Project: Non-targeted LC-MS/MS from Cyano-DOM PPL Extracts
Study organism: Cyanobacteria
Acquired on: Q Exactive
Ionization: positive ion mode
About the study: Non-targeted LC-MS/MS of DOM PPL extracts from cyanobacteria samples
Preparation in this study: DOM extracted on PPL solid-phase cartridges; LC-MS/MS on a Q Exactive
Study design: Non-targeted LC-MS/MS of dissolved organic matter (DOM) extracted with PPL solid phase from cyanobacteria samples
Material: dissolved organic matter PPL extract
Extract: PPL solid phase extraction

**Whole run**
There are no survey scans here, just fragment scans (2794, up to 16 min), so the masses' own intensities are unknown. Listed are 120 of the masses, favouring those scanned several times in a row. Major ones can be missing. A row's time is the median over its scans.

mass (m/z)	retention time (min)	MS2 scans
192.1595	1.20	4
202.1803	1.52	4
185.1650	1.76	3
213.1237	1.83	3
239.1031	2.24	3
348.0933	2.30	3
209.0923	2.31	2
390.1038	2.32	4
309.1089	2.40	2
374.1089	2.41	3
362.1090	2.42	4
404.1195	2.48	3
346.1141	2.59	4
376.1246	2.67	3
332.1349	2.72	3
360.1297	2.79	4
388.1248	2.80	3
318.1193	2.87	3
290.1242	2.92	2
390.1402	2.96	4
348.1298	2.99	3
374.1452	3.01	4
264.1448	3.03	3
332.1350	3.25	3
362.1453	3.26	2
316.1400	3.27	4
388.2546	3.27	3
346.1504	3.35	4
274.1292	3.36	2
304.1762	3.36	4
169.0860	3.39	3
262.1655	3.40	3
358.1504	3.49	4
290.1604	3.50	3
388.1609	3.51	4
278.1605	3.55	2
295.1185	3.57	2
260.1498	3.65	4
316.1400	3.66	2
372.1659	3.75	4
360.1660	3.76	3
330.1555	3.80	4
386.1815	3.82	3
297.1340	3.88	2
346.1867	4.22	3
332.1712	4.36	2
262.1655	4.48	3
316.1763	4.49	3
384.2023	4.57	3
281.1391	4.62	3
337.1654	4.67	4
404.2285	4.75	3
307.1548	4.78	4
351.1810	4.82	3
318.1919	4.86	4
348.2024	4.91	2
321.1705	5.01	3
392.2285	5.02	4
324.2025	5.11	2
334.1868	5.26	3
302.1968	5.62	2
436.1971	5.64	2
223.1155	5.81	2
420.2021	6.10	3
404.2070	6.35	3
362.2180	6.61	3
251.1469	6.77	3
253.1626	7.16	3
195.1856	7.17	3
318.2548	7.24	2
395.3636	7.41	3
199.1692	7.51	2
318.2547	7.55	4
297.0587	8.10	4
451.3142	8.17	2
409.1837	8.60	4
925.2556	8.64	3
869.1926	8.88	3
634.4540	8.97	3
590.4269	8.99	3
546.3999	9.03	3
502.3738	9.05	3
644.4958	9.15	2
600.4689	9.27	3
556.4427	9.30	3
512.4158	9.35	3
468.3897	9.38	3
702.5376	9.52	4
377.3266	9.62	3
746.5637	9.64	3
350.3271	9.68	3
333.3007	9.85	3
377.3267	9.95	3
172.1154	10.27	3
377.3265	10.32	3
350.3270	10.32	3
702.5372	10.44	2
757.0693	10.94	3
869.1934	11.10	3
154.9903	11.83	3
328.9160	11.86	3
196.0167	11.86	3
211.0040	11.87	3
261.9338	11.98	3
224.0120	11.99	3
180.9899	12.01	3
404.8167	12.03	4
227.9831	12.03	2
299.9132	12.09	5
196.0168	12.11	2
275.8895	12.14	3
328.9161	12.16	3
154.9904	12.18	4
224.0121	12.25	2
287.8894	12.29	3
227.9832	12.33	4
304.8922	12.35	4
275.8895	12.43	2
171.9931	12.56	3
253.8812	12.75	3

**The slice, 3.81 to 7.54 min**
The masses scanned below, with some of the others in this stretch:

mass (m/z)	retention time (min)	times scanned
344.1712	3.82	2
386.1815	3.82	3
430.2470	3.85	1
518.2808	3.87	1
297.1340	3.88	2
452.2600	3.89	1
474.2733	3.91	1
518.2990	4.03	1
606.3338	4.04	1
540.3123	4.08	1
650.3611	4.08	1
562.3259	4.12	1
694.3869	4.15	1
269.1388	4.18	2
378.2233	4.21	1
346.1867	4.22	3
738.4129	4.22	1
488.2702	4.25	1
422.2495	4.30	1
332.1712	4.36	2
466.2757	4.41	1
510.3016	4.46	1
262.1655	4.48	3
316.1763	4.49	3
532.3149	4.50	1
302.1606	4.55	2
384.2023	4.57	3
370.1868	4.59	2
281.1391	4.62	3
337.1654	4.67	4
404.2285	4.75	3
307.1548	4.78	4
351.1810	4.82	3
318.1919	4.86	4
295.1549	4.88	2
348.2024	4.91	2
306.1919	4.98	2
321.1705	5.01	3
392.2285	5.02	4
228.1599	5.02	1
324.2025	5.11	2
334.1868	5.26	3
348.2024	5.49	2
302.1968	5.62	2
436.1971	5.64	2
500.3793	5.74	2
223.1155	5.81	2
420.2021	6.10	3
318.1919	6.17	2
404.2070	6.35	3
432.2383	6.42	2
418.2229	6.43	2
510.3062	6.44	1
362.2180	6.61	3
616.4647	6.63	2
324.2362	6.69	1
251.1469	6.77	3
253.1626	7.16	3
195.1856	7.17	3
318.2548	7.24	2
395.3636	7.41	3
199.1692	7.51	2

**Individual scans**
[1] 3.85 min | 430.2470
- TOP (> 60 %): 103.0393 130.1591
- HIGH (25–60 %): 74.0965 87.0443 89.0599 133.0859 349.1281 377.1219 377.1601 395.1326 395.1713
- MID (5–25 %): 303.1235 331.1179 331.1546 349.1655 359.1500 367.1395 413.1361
Low-mass fragments fit 130.1591 C8H20N+, 103.0393 C4H7O3+, 89.0599 C4H9O2+, 87.0443 C4H7O2+, 74.0965 C4H12N+. Commonly read as 89.0599 (polyethylene glycol unit), though other structures fit. No confident formula. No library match.

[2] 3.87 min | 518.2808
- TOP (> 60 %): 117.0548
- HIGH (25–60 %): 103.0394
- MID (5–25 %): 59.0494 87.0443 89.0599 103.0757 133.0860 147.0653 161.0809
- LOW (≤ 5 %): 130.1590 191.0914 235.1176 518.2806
[M+NH4]+ of C21H40O13; best candidate, uncertain: COC(=O)COCCOCCOCCOCCOCCOCCOCCOCCOCC(=O)O. Class: Carboxylic acids and derivatives.
Chance of each structure for C21H40O13 [M+NH4]+: COC(=O)COCCOCCOCCOCCOCCOCCOCCOCCOCC(=O)O, p=66% | other, p=34%

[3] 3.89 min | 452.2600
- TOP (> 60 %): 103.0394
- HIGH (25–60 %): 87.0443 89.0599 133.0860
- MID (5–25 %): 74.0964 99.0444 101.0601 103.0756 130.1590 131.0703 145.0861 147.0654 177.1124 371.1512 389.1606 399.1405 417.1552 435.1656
Low-mass fragments fit 133.0860 C6H13O3+, 103.0394 C4H7O3+, 101.0601 C5H9O2+, 89.0599 C4H9O2+, 87.0443 C4H7O2+. Commonly read as 133.0860 (polyethylene glycol unit), 89.0599 (polyethylene glycol unit), though other structures fit. No confident formula. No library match.

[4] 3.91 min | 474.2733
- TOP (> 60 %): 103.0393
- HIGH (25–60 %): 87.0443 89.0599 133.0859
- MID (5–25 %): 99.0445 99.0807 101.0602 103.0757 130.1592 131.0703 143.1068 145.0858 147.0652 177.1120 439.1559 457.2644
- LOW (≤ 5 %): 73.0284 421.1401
Best ion formula, uncertain: C24H41KN3O4+. This ion alone may not settle the call.

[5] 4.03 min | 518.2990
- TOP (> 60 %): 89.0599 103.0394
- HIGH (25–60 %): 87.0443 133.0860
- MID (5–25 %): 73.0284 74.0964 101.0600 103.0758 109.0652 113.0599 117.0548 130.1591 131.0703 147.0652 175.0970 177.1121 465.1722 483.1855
Low-mass fragments fit 133.0860 C6H13O3+, 117.0548 C5H9O3+, 103.0394 C4H7O3+, 89.0599 C4H9O2+, 87.0443 C4H7O2+. Commonly read as 133.0860 (polyethylene glycol unit), 89.0599 (polyethylene glycol unit), though other structures fit. Tentative formulas, best first: C25H44NO10+ 0.15. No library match.

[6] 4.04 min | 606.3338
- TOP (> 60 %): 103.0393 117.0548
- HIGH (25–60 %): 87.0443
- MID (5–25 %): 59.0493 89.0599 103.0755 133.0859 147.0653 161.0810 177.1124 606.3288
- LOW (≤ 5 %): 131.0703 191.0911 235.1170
[M+NH4]+ of C25H48O15, probably COC(=O)COCCOCCOCCOCCOCCOCCOCCOCCOCCOCCOCC(=O)O. Class: Carboxylic acids and derivatives.
Chance of each structure for C25H48O15 [M+NH4]+: COC(=O)COCCOCCOCCOCCOCCOCCOCCOCCOCCOCCOCC(=O)O, p=70% | other, p=30%

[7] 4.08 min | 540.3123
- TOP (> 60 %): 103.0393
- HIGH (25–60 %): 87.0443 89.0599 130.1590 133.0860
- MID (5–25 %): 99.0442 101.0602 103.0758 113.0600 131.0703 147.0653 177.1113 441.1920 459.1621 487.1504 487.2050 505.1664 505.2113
Low-mass fragments fit 133.0860 C6H13O3+, 130.1590 C8H20N+, 103.0393 C4H7O3+, 89.0599 C4H9O2+, 87.0443 C4H7O2+. Commonly read as 133.0860 (polyethylene glycol unit), 89.0599 (polyethylene glycol unit), though other structures fit. No confident formula. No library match.

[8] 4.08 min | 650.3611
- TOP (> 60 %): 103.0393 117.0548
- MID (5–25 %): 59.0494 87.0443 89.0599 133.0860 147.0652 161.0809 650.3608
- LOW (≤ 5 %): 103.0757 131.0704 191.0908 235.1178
[M+NH4]+ of C27H52O16, probably COC(=O)COCCOCCOCCOCCOCCOCCOCCOCCOCCOCCOCCOCC(=O)O. Class: Carboxylic acids and derivatives.
Chance of each structure for C27H52O16 [M+NH4]+: COC(=O)COCCOCCOCCOCCOCCOCCOCCOCCOCCOCCOCCOCC(=O)O, p=70% | other, p=30%

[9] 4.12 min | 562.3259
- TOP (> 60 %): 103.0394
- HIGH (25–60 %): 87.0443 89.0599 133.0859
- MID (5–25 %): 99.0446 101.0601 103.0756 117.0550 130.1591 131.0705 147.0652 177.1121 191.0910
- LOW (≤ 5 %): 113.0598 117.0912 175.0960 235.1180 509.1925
Low-mass fragments fit 133.0859 C6H13O3+, 117.0550 C5H9O3+, 103.0394 C4H7O3+, 89.0599 C4H9O2+, 87.0443 C4H7O2+. Commonly read as 133.0859 (polyethylene glycol unit), 89.0599 (polyethylene glycol unit), though other structures fit. Tentative formulas, best first: C27H48NO11+ 0.17. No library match.

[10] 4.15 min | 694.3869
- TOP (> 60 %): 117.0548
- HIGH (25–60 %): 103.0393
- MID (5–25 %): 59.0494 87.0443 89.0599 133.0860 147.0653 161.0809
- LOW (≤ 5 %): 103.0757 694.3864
[M+NH4]+ of C29H56O17; best candidate, uncertain: COC(=O)COCCOCCOCCOCCOCCOCCOCCOCCOCCOCCOCCOCCOCC(=O)O. Class: Carboxylic acids and derivatives.
Chance of each structure for C29H56O17 [M+NH4]+: COC(=O)COCCOCCOCCOCCOCCOCCOCCOCCOCCOCCOCCOCCOCC(=O)O, p=62% | other, p=38%

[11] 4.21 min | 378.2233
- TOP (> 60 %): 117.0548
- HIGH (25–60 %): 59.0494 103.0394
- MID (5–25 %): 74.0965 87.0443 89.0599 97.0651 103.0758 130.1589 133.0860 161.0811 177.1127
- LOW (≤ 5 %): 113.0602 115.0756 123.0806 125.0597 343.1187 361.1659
Low-mass fragments fit 117.0548 C5H9O3+, 103.0394 C4H7O3+, 89.0599 C4H9O2+, 87.0443 C4H7O2+, 59.0494 C3H7O+. Commonly read as 89.0599 (polyethylene glycol unit), though other structures fit. Tentative formulas, best first: C16H32N3O7+ 0.16. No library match.

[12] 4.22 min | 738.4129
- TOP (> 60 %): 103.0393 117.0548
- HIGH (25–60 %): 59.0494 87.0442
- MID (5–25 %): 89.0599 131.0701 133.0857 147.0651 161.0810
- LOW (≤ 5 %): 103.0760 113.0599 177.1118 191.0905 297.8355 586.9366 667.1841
[M+NH4]+ of C31H60O18; best candidate, uncertain: COC(=O)COCCOCCOCCOCCOCCOCCOCCOCCOCCOCCOCCOCCOCCOCC(=O)O. Class: Carboxylic acids and derivatives.
Chance of each structure for C31H60O18 [M+NH4]+: COC(=O)COCCOCCOCCOCCOCCOCCOCCOCCOCCOCCOCCOCCOCCOCC(=O)O, p=54% | other, p=46%

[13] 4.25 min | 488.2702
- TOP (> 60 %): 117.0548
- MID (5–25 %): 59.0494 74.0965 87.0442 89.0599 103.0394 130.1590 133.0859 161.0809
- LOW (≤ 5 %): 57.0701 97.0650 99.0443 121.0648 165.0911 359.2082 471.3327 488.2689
Likely formula C20H38O12 ([M+NH4]+, ion C20H42NO12+). Class: Carboxylic acids and derivatives.

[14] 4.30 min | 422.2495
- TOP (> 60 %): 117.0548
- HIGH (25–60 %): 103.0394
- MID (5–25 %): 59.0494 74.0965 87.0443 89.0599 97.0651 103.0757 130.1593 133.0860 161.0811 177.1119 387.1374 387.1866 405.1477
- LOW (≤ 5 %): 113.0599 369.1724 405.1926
Low-mass fragments fit 117.0548 C5H9O3+, 103.0394 C4H7O3+, 89.0599 C4H9O2+, 87.0443 C4H7O2+, 59.0494 C3H7O+. Commonly read as 89.0599 (polyethylene glycol unit), though other structures fit. No confident formula. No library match.

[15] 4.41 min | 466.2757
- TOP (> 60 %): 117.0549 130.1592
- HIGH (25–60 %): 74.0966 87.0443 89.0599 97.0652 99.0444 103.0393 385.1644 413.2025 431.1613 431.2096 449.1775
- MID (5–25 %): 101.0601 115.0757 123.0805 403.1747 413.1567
Low-mass fragments fit 130.1592 C8H20N+, 117.0549 C5H9O3+, 103.0393 C4H7O3+, 97.0652 C6H9O+, 74.0966 C4H12N+. No confident formula. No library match.

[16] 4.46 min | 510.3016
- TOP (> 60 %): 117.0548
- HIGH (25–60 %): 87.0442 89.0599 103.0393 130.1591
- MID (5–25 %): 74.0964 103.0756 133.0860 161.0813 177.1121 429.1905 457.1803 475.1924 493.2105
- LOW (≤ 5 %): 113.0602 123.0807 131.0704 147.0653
Low-mass fragments fit 130.1591 C8H20N+, 117.0548 C5H9O3+, 103.0393 C4H7O3+, 89.0599 C4H9O2+, 87.0442 C4H7O2+. Commonly read as 89.0599 (polyethylene glycol unit), though other structures fit. No confident formula. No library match.

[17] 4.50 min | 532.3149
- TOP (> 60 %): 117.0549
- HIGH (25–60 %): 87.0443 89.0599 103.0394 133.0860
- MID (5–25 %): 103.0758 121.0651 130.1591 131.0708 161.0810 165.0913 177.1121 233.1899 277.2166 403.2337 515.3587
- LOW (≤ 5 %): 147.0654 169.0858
Best ion formula, uncertain: C26H46NO10+. This spectrum alone may not be enough to confirm it.

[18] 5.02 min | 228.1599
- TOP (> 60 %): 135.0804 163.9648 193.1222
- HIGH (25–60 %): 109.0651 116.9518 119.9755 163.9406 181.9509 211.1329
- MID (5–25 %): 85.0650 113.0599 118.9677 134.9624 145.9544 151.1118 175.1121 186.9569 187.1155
Losses from the precursor: NH3 to 211.1329, H2O + NH3 to 193.1222. Likely formula C12H18O3 ([M+NH4]+, ion C12H22NO3+). A better scan would help confirm this.

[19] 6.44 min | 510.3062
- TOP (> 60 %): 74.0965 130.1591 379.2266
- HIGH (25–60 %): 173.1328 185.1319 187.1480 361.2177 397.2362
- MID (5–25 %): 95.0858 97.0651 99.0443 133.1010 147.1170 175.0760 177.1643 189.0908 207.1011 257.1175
Low-mass fragments fit 173.1328 C13H17+, 130.1591 C8H20N+, 99.0443 C5H7O2+, 95.0858 C7H11+, 74.0965 C4H12N+. Tentative formulas, best first: C27H44NO8+ 0.68. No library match.

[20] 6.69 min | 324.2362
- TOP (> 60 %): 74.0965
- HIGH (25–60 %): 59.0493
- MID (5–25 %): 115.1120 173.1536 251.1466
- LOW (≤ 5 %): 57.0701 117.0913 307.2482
Likely formula C19H33NOS ([M+H]+, ion C19H34NOS+).

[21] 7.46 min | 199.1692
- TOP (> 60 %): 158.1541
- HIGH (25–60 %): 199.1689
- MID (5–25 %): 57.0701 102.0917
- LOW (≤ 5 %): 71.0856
Likely formula C12H22O2 ([M+H]+, ion C12H23O2+). Some main peaks are unassigned, so the spectrum may be mixed.

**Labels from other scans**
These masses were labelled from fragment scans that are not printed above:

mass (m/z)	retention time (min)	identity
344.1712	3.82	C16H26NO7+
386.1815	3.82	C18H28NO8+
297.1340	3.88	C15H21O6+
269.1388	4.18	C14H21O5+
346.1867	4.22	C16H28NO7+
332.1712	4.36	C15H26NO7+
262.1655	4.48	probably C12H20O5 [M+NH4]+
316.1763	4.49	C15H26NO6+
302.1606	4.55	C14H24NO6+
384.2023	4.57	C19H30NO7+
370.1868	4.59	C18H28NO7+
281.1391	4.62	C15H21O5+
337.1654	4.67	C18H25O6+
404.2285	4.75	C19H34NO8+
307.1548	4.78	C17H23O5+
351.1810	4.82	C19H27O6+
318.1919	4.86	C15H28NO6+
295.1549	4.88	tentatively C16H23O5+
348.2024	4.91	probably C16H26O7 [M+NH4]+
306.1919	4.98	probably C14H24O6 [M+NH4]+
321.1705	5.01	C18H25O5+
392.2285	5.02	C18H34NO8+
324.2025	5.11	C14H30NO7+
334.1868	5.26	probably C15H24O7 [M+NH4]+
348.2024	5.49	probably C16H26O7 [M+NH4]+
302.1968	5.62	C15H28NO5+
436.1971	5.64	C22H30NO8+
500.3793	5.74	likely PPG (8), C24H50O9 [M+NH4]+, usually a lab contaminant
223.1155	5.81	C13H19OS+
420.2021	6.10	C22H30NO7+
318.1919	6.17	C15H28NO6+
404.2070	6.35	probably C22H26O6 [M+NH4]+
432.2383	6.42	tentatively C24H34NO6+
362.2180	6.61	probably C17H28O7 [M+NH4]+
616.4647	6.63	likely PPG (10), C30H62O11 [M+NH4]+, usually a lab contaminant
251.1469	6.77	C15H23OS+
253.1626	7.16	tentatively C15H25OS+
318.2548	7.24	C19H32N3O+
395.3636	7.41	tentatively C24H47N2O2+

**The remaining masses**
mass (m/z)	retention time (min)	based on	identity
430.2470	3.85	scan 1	unlabelled
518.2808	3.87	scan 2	tentatively COC(=O)COCCOCCOCCOCCOCCOCCOCCOCCOCC(=O)O, C21H40O13 [M+NH4]+, usually a lab contaminant
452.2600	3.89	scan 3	unlabelled
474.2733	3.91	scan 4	tentatively C24H41KN3O4+
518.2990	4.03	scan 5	unlabelled
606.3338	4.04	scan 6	likely COC(=O)COCCOCCOCCOCCOCCOCCOCCOCCOCCOCCOCC(=O)O, C25H48O15 [M+NH4]+, usually a lab contaminant
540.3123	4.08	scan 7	unlabelled
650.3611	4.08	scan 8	likely COC(=O)COCCOCCOCCOCCOCCOCCOCCOCCOCCOCCOCCOCC(=O)O, C27H52O16 [M+NH4]+, usually a lab contaminant
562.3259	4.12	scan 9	unlabelled
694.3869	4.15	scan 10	tentatively COC(=O)COCCOCCOCCOCCOCCOCCOCCOCCOCCOCCOCCOCCOCC(=O)O, C29H56O17 [M+NH4]+, usually a lab contaminant
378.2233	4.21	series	probably an ethoxylated polymer, in a series 44.026 Da apart in neutral mass
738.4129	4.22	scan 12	tentatively COC(=O)COCCOCCOCCOCCOCCOCCOCCOCCOCCOCCOCCOCCOCCOCC(=O)O, C31H60O18 [M+NH4]+, usually a lab contaminant
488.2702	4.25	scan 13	probably C20H38O12 [M+NH4]+
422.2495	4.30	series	probably an ethoxylated polymer, in a series 44.026 Da apart in neutral mass
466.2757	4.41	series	probably an ethoxylated polymer, in a series 44.026 Da apart in neutral mass
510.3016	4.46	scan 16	unlabelled
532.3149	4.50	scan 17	tentatively C26H46NO10+
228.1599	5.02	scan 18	probably C12H18O3 [M+NH4]+
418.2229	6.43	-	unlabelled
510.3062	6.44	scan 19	unlabelled
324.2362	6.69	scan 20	probably C19H33NOS [M+H]+
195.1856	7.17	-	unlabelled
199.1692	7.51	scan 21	probably C12H22O2 [M+H]+ (the spectrum may be mixed)